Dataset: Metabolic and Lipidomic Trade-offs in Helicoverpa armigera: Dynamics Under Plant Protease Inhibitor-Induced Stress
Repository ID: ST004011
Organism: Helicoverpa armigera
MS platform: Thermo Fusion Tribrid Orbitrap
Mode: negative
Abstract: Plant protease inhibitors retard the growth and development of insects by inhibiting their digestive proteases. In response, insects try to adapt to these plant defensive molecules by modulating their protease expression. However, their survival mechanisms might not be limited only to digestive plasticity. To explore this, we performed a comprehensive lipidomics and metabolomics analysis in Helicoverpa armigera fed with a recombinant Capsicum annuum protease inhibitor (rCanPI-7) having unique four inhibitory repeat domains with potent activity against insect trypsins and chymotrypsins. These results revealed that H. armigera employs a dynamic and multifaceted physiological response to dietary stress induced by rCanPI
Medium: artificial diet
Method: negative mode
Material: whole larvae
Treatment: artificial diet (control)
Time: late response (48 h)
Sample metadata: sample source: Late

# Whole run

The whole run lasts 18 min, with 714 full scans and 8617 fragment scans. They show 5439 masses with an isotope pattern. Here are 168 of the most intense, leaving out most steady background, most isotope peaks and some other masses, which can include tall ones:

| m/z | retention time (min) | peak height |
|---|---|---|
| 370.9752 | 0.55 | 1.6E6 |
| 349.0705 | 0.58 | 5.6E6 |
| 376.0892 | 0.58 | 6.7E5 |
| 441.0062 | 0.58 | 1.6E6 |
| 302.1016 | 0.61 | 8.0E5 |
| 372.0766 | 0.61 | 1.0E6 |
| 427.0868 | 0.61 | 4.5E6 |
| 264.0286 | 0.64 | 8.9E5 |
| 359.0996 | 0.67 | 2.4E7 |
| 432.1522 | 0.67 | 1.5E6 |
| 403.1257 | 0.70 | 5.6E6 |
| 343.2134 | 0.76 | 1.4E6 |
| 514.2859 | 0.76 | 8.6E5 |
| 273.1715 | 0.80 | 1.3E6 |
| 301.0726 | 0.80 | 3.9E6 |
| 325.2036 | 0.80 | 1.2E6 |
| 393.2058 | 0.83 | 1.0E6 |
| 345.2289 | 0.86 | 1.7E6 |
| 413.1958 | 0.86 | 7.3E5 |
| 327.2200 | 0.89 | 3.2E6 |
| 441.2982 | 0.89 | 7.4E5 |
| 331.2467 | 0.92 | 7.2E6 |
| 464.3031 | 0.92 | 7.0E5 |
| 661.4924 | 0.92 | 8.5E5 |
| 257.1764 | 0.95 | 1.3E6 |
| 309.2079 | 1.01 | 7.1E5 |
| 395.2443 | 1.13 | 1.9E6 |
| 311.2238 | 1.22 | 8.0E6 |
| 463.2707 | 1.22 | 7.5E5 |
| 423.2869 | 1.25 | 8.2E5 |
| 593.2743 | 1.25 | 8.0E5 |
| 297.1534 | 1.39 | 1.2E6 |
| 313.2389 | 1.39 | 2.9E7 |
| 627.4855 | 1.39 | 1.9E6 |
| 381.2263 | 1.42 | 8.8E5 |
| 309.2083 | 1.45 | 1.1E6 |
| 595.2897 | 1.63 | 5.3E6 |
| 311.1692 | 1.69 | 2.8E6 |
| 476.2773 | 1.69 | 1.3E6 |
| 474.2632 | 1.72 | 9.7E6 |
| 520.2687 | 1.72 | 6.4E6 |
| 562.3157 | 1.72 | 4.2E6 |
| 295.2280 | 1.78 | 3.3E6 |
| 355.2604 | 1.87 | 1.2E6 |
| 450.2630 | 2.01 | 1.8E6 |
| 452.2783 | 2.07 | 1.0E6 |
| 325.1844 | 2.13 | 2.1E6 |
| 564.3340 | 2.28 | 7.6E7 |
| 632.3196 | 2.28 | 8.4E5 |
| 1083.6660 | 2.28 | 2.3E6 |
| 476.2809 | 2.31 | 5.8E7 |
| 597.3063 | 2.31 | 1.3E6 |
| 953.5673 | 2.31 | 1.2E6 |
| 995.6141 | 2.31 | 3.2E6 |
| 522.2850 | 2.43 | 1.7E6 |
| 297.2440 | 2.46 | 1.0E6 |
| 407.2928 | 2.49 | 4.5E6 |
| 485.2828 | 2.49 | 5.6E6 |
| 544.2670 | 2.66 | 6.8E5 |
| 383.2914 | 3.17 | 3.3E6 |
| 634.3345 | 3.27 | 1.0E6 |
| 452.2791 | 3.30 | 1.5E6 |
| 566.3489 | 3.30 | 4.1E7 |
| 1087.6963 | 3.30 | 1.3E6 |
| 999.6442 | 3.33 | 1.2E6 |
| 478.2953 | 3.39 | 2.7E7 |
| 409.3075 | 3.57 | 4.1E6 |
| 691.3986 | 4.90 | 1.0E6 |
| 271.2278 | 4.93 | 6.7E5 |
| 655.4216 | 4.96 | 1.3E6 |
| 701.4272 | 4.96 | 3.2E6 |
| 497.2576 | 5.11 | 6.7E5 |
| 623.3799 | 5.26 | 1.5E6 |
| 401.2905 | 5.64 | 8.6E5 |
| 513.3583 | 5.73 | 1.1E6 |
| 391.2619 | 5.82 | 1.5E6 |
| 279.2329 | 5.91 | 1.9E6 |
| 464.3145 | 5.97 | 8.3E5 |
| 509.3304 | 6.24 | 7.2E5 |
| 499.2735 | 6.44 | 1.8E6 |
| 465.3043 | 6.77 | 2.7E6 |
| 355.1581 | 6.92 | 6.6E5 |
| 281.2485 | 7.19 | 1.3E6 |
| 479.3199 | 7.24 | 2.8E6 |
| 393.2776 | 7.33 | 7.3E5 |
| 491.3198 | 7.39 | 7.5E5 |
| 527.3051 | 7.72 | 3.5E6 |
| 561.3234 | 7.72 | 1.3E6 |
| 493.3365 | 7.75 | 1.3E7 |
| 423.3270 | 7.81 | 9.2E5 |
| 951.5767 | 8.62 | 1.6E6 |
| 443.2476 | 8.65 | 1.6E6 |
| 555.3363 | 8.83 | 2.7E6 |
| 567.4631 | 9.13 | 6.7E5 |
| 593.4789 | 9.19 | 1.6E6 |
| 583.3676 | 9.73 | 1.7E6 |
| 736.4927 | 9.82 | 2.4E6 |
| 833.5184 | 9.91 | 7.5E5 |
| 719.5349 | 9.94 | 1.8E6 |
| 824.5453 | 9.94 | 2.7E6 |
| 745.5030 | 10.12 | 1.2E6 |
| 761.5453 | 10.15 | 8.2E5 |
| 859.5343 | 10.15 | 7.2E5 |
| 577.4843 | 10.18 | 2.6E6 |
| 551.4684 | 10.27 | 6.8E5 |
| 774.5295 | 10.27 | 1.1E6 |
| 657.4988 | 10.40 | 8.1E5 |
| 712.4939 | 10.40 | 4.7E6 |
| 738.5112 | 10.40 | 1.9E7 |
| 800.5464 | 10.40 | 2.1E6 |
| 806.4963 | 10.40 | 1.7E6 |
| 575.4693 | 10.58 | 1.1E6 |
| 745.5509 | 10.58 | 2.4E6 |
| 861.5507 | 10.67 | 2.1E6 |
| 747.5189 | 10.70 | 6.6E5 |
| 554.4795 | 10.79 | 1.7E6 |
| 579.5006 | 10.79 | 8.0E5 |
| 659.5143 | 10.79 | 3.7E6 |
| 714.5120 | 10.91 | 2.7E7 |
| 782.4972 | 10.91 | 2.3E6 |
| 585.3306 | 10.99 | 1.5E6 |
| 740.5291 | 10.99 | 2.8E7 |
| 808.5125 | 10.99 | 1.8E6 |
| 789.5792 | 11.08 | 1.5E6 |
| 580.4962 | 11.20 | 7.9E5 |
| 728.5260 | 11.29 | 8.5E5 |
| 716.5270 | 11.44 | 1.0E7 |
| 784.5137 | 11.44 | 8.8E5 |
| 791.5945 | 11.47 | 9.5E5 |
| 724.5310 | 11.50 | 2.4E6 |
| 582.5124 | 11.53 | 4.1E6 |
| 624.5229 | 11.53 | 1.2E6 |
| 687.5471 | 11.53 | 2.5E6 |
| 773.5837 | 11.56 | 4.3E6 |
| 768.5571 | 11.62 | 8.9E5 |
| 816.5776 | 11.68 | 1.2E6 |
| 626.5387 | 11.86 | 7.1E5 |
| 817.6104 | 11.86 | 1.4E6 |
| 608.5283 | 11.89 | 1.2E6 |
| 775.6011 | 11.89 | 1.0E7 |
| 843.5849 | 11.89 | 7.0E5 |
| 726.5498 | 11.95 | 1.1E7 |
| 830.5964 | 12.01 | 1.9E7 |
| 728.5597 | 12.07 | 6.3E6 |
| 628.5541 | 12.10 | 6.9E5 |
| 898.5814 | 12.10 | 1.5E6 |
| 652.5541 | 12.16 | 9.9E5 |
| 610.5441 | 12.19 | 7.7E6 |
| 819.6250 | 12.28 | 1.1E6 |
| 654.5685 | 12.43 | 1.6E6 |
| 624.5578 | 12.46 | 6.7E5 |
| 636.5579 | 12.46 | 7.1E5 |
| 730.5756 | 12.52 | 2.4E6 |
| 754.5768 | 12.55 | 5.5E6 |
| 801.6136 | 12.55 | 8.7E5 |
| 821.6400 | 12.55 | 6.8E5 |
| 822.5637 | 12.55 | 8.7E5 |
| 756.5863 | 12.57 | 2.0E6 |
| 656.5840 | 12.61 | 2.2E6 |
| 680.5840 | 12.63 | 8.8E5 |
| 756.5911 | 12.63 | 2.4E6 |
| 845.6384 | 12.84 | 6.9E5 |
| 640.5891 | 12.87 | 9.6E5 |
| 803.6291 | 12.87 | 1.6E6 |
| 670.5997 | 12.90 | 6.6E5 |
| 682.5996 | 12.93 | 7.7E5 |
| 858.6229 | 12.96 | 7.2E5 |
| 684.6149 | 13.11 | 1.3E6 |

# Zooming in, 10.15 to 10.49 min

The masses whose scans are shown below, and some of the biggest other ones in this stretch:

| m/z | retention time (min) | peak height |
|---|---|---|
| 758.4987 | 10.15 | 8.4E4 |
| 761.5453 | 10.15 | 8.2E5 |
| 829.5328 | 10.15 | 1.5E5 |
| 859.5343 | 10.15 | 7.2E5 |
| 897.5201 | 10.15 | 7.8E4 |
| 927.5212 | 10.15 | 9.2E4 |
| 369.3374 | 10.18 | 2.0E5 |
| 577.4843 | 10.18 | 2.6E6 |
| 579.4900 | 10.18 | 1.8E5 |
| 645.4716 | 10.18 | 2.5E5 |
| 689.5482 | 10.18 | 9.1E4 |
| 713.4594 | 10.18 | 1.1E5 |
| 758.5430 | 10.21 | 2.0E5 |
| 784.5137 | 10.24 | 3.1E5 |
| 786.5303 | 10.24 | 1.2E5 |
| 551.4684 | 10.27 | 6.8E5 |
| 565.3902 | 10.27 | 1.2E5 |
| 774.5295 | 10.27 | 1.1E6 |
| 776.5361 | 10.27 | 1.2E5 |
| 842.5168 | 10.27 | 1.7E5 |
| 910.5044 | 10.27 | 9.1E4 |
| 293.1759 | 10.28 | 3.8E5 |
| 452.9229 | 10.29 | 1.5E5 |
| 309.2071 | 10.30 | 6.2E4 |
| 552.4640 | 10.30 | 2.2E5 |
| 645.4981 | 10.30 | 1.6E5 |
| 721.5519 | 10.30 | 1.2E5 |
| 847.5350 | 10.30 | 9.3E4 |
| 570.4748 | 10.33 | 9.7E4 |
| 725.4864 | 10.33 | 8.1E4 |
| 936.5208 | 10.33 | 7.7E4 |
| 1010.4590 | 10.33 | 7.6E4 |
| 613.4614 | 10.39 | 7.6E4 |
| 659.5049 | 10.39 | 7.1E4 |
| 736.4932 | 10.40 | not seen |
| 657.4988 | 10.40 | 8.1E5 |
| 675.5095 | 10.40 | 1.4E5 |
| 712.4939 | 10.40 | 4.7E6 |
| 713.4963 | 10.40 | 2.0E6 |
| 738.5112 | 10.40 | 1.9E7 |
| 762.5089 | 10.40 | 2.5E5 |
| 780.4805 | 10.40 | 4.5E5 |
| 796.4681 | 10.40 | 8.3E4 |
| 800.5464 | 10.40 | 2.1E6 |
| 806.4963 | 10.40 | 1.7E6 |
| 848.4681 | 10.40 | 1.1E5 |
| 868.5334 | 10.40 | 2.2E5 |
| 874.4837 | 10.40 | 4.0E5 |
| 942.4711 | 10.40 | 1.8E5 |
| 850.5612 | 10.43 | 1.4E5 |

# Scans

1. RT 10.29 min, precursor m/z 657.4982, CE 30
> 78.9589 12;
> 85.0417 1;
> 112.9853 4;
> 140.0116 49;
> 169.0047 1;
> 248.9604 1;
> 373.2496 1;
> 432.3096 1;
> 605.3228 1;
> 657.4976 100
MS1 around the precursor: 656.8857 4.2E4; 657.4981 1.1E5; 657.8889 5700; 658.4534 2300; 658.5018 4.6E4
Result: C36H70N2O6P-; most likely C36H71N2O6P as [M-H]-. No structure assigned. Confidence 0.96. Likely class: Organic phosphoric acids and derivatives.
Assigned peaks:
- 657.4976 = C36H70N2O6P- (precursor)
- 140.0116 = C2H7NO4P-
- 78.9589 = O3P-

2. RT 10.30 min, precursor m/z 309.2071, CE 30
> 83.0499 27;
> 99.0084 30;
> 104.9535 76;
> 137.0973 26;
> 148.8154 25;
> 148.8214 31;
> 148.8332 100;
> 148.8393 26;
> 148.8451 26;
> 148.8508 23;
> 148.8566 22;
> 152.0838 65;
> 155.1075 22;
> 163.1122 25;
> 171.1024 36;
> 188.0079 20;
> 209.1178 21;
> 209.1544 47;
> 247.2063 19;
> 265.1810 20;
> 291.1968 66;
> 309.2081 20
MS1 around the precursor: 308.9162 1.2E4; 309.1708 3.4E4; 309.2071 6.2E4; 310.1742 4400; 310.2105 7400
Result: The ion is C18H29O4-. Confidence 0.95.
Assigned peaks:
- 309.2081 = C18H29O4- (precursor)
- 291.1968 = C18H27O3- loss of H2O
- 265.1810 = C16H25O3- loss of C2H4O
- 247.2063 = C17H27O- loss of CH2O3
- 209.1544 = C13H21O2- loss of C5H8O2
- 209.1178 = C12H17O3- loss of C6H12O
- 171.1024 = C9H15O3- loss of C9H14O
- 163.1122 = C11H15O- loss of C7H14O3
- 155.1075 = C9H15O2- loss of C9H14O2
- 152.0838 = C9H12O2-•
- 137.0973 = C9H13O- loss of C9H16O3
- 99.0084 = C4H3O3-
- 83.0499 = C5H7O-

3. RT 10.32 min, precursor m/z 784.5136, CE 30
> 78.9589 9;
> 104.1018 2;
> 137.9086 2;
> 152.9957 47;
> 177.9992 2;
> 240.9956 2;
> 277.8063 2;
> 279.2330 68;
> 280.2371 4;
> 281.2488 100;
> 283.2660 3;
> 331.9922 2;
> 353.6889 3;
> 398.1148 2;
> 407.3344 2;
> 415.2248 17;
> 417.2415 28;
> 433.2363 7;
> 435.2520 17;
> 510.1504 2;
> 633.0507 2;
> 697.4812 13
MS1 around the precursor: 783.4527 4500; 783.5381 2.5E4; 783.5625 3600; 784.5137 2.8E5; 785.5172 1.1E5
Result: The fragments point to phosphatidylserine: PS 18:1_18:2, C42H76NO10P, [M-H]-. Double-bond positions are not determined.
Assigned peaks:
- 697.4812 = C39H70O8P- loss of C3H5NO2
- 435.2520 = C21H40O7P-
- 433.2363 = C21H38O7P-
- 415.2248 = C21H36O6P-
- 281.2488 = C18H33O2-
- 279.2330 = C18H31O2-
- 152.9957 = C3H6O5P-
- 78.9589 = O3P-

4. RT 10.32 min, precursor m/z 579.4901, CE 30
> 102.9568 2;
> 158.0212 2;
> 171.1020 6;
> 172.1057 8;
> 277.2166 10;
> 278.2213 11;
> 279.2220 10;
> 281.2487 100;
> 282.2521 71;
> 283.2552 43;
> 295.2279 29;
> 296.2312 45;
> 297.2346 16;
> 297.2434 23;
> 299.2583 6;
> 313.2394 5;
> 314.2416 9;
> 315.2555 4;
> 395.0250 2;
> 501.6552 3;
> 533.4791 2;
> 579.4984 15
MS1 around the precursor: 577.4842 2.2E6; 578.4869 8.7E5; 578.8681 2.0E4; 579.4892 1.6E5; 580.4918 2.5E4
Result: Tentative composition C36H65O5-. The selected precursor is its M+2 isotope peak.

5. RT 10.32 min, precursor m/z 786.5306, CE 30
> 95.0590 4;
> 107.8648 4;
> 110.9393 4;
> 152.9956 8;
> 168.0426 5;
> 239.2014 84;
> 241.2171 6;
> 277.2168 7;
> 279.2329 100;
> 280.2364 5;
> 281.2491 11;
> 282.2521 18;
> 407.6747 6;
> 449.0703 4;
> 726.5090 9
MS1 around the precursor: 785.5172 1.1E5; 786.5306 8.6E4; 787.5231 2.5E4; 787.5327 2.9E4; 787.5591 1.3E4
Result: PC 15:1_18:2, C41H76NO8P, [M+HCOO]-; phosphatidylcholine by its class-specific fragments.
Assigned peaks:
- 726.5090 = C40H73NO8P- loss of C2H4O2
- 281.2491 = C18H33O2-
- 279.2329 = C18H31O2-
- 277.2168 = C18H29O2-
- 241.2171 = C15H29O2-
- 239.2014 = C15H27O2-
- 168.0426 = C4H11NO4P-
- 152.9956 = C3H6O5P-

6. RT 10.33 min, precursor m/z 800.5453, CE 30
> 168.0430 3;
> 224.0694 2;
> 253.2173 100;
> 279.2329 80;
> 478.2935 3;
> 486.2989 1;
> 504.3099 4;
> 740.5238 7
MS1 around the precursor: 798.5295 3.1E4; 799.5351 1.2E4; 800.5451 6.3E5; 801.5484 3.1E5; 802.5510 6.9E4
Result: Level 3: PC 16:1_18:2 | C42H78NO8P | [M+HCOO]-.
Assigned peaks:
- 740.5238 = C41H75NO8P- loss of C2H4O2
- 279.2329 = C18H31O2-
- 253.2173 = C16H29O2-

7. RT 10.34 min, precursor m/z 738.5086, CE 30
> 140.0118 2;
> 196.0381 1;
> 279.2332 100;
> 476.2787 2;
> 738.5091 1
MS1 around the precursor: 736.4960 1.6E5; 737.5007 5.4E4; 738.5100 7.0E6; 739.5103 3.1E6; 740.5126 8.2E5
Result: C41H73NO8P-; most likely C41H74NO8P as [M-H]-. No structure assigned. Confidence 0.98. Likely class: Glycerophospholipids.
Assigned peaks:
- 738.5091 = C41H73NO8P- (precursor)
- 279.2332 = C18H31O2-

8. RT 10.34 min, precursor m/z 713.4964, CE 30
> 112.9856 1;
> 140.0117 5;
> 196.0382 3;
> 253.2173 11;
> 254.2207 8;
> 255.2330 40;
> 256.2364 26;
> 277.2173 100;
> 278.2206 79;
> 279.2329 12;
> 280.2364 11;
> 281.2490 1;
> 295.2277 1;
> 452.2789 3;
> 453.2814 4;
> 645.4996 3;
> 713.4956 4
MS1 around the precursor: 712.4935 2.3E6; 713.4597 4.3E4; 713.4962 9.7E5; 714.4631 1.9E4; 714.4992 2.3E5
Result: Lipid PE 34:3 (C39H72NO8P, [M-H]-); chains and positions are not fixed. The selected precursor is its M+1 isotope peak. Confidence 0.93.

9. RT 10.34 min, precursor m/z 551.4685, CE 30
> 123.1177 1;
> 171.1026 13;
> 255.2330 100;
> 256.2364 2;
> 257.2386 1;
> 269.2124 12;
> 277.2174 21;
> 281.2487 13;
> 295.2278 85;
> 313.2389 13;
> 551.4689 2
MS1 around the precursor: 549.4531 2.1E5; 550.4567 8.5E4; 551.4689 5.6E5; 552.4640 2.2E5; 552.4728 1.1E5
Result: The ion is C34H63O5-. Confidence 1.00. Likely class: Fatty Acyls.
Assigned peaks:
- 551.4689 = C34H63O5- (precursor)
- 313.2389 = C18H33O4-
- 295.2278 = C18H31O3-
- 281.2487 = C18H33O2-
- 277.2174 = C18H29O2-
- 269.2124 = C16H29O3-
- 255.2330 = C16H31O2-
- 171.1026 = C9H15O3-

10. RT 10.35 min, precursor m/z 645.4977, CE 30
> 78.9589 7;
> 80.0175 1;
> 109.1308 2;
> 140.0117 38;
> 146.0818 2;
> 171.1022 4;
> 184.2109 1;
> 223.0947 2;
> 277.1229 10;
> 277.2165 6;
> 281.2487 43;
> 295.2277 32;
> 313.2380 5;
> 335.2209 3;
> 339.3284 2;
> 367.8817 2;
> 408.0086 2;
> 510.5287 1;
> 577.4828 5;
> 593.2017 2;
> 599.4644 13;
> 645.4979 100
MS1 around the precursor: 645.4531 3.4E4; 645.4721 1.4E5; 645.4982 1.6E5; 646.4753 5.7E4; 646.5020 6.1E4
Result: C35H70N2O6P-; most likely C35H71N2O6P as [M-H]-. No structure assigned. Confidence 0.83. Likely class: Organic phosphoric acids and derivatives. The spectrum may be mixed.
Assigned peaks:
- 645.4979 = C35H70N2O6P- (precursor)
- 339.3284 = C22H43O2-
- 295.2277 = C18H31O3-
- 281.2487 = C18H33O2-
- 277.2165 = C18H29O2-
- 171.1022 = C9H15O3-
- 146.0818 = C6H12NO3-
- 140.0117 = C2H7NO4P-
- 78.9589 = O3P-

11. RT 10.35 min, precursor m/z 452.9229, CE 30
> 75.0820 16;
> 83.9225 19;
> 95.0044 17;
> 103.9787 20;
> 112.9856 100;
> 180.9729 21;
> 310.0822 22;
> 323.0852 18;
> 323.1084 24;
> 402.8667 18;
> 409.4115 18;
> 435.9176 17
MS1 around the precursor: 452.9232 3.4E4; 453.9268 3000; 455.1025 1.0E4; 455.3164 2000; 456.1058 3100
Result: Likely inorganic or metal-containing ion. This scan alone may not settle the call. Confidence 0.78.

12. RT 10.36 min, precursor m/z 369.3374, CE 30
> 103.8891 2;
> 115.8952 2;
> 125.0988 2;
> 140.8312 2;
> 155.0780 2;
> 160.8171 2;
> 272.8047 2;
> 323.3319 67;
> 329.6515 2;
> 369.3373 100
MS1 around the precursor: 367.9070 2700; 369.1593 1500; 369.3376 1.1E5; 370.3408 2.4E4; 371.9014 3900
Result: The ion is C23H45O3-. Confidence 0.98. Likely class: Fatty Acyls.
Assigned peaks:
- 369.3373 = C23H45O3- (precursor)
- 323.3319 = C22H43O- loss of CH2O2

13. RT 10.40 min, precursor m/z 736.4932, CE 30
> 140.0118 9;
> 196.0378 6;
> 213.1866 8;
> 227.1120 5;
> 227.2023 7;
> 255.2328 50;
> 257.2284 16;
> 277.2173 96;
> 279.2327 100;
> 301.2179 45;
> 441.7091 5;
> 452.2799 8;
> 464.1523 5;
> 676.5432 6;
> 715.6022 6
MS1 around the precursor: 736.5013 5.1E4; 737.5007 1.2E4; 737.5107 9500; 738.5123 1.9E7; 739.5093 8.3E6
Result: Lipid: PE 36:5 (C41H72NO8P, [M-H]-).
Assigned peaks:
- 452.2799 = C21H43NO7P-
- 301.2179 = C20H29O2-
- 279.2327 = C18H31O2-
- 277.2173 = C18H29O2-
- 257.2284 = C19H29-
- 255.2328 = C16H31O2-
- 227.2023 = C14H27O2-
- 213.1866 = C13H25O2-
- 196.0378 = C5H11NO5P-
- 140.0118 = C2H7NO4P-

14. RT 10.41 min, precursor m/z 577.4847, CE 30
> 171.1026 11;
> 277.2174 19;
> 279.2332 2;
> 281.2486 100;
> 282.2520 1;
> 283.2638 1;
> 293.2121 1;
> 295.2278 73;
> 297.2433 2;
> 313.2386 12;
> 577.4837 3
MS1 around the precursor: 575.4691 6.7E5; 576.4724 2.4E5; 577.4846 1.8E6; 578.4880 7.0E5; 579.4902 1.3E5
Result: The ion is C36H65O5-. Confidence 1.00. Likely class: Fatty Acyls.
Assigned peaks:
- 577.4837 = C36H65O5- (precursor)
- 313.2386 = C18H33O4-
- 295.2278 = C18H31O3-
- 281.2486 = C18H33O2-
- 277.2174 = C18H29O2-
- 171.1026 = C9H15O3-

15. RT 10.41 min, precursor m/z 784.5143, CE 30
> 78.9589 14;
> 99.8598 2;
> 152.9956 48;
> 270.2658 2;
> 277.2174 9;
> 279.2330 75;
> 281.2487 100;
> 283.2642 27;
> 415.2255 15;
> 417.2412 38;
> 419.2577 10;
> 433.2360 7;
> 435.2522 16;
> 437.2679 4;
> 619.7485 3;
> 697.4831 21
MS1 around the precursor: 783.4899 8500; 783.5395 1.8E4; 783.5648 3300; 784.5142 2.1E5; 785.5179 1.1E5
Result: Level 3: PS 18:1_18:2 | C42H76NO10P | [M-H]-.
Assigned peaks:
- 697.4831 = C39H70O8P- loss of C3H5NO2
- 435.2522 = C21H40O7P-
- 433.2360 = C21H38O7P-
- 283.2642 = C18H35O2-
- 281.2487 = C18H33O2-
- 279.2330 = C18H31O2-
- 277.2174 = C18H29O2-
- 152.9956 = C3H6O5P-
- 78.9589 = O3P-

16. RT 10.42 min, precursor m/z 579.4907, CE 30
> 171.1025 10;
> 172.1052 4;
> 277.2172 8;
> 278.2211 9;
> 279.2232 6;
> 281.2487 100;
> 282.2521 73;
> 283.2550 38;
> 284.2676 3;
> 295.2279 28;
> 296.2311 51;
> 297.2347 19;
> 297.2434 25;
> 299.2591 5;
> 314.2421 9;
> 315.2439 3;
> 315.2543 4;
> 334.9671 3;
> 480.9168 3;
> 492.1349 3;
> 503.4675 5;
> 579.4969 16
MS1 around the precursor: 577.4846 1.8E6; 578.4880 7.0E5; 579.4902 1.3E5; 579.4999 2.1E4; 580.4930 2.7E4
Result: Tentative composition C36H65O5-. The selected precursor is its M+2 isotope peak.

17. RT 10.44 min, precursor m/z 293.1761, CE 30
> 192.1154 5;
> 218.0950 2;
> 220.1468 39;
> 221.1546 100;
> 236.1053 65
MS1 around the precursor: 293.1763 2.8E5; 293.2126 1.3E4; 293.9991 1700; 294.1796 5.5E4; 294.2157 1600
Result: Ranked ion formulas (unconfirmed): C17H25O4-, score 0.88. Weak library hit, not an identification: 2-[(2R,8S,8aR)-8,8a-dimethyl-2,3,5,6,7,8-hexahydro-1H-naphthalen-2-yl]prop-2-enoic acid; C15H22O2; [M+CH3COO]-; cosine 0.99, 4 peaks.

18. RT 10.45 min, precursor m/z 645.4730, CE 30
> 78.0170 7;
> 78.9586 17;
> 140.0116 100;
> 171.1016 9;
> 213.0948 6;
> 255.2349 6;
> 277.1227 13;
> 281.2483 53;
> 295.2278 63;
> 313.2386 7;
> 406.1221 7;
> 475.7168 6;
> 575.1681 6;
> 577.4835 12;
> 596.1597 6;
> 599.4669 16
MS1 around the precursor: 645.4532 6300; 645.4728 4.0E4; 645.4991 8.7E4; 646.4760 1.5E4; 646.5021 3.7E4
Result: The ion is C37H66NaO7-. Confidence 0.94. Likely class: Fatty Acyls. Another ion of the same compound would help confirm this.
Assigned peaks:
- 599.4669 = C36H64NaO5- loss of CH2O2
- 313.2386 = C18H33O4-
- 295.2278 = C18H31O3-
- 281.2483 = C18H33O2-
- 171.1016 = C9H15O3-
- 140.0116 = C6H4O4-•

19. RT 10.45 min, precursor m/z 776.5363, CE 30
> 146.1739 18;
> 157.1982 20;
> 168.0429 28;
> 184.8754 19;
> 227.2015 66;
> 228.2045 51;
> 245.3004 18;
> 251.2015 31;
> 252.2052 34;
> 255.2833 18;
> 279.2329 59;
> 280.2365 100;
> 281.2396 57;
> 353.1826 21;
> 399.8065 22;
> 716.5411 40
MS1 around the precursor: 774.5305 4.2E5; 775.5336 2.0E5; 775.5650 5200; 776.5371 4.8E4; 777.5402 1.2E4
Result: The ion is C41H77NO10P-. The selected precursor is its M+2 isotope peak.

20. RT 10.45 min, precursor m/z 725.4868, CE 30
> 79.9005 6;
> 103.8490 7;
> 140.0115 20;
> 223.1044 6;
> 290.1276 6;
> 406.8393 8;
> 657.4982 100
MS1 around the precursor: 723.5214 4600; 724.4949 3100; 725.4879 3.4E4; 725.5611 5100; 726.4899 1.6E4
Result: Tentative composition C37H71N2NaO8P-. Another ion of the same compound would help confirm this. Confidence 0.51.

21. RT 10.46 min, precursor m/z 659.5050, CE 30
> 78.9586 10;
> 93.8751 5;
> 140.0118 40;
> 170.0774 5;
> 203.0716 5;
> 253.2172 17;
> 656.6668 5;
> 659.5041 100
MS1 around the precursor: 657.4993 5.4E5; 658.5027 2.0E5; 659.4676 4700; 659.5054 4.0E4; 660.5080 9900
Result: Tentatively the lipid PA O-34:1 (C37H73O7P, [M-H]-). Confidence 0.57.
Assigned peaks:
- 659.5041 = C37H72O7P- (precursor)
- 253.2172 = C16H29O2-
- 203.0716 = C12H11O3-
- 140.0118 = C6H4O4-•
- 78.9586 = O3P-

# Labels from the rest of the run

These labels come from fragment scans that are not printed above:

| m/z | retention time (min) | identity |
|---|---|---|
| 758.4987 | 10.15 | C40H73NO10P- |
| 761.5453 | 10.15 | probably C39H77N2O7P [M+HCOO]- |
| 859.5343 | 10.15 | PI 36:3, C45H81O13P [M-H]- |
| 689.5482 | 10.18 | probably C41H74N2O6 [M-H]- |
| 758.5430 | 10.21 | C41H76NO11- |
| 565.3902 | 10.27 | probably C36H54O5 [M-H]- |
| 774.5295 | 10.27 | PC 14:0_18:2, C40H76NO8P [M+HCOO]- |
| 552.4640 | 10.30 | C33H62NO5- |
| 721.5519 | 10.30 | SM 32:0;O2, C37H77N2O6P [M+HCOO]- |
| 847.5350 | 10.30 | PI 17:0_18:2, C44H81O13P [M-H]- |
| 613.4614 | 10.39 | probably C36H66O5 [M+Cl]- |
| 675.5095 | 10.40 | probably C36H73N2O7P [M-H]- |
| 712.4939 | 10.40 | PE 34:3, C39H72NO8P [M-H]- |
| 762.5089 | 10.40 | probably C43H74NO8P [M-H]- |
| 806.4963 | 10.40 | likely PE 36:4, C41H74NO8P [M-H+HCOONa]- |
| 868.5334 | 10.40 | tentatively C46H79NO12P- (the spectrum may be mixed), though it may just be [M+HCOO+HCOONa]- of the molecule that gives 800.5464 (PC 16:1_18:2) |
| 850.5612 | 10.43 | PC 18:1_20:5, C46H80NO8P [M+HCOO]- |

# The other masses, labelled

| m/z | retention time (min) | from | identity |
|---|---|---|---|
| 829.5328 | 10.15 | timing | probably [M+HCOO+HCOONa]- of the molecule that gives 761.5453 (C39H77N2O7P) |
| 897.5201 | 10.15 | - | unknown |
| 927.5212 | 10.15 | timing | probably [M-H+HCOONa]- of the molecule that gives 859.5343 (PI 36:3) |
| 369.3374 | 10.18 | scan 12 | C23H45O3- |
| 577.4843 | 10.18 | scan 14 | C36H65O5- |
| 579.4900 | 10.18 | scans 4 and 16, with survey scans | probably an isotope peak of 577.4843 |
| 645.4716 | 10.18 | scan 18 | probably C37H66NaO7- |
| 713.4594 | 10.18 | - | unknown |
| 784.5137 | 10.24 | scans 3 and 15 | PS 18:1_18:2, C42H76NO10P [M-H]- |
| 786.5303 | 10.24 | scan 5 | PC 15:1_18:2, C41H76NO8P [M+HCOO]- |
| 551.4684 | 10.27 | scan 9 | C34H63O5- |
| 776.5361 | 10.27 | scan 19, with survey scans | probably an isotope peak of 774.5295 |
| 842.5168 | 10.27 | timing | probably [M+HCOO+HCOONa]- of the molecule that gives 774.5295 (PC 14:0_18:2) |
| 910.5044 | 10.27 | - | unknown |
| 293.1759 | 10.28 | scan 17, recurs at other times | unknown (perhaps background, or a peak's tail) |
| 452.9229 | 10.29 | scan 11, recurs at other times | probably an inorganic or metal-containing ion (perhaps background, or a peak's tail) |
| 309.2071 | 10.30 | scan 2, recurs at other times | C18H29O4- (perhaps background, or a peak's tail) |
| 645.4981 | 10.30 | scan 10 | probably C35H71N2O6P [M-H]- (the spectrum may be mixed) |
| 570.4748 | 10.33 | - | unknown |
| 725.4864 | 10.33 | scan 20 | tentatively C37H71N2NaO8P- |
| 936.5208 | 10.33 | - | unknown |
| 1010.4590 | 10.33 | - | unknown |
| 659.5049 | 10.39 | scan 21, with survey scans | probably an isotope peak of 657.4988, and not the ion that its scan alone suggests |
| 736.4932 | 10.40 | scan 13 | PE 36:5, C41H72NO8P [M-H]- (not in the survey scan, so doubtful) |
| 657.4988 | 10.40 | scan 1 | probably C36H71N2O6P [M-H]- |
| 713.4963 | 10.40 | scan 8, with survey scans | probably an isotope peak of 712.4939 |
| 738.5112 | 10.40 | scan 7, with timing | probably [M-H]- of the molecule that gives 806.4963 (likely PE 36:4) |
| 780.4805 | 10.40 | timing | probably [M-H+HCOONa]- of the molecule that gives 712.4939 (PE 34:3) |
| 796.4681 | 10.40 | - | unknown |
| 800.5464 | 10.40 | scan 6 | PC 16:1_18:2, C42H78NO8P [M+HCOO]- |
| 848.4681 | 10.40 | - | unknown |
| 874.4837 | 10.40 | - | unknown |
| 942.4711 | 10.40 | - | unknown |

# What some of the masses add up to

- At 10.15 min, 2 masses probably come from one molecule, PI 36:3 (C45H81O13P): 859.5343 [M-H]- and 927.5212 [M-H+HCOONa]-.
- At 10.15 min, 2 masses probably come from one molecule, C39H77N2O7P: 761.5453 [M+HCOO]- and 829.5328 [M+HCOO+HCOONa]-.
- At 10.27 min, 2 masses probably come from one molecule, PC 14:0_18:2 (C40H76NO8P): 774.5295 [M+HCOO]- and 842.5168 [M+HCOO+HCOONa]-.
- At 10.40 min, 2 masses probably come from one molecule, PE 34:3 (C39H72NO8P): 712.4939 [M-H]- and 780.4805 [M-H+HCOONa]-.
- At 10.40 min, 2 masses probably come from one molecule, likely PE 36:4 (C41H74NO8P): 806.4963 [M-H+HCOONa]- and 738.5112 [M-H]-.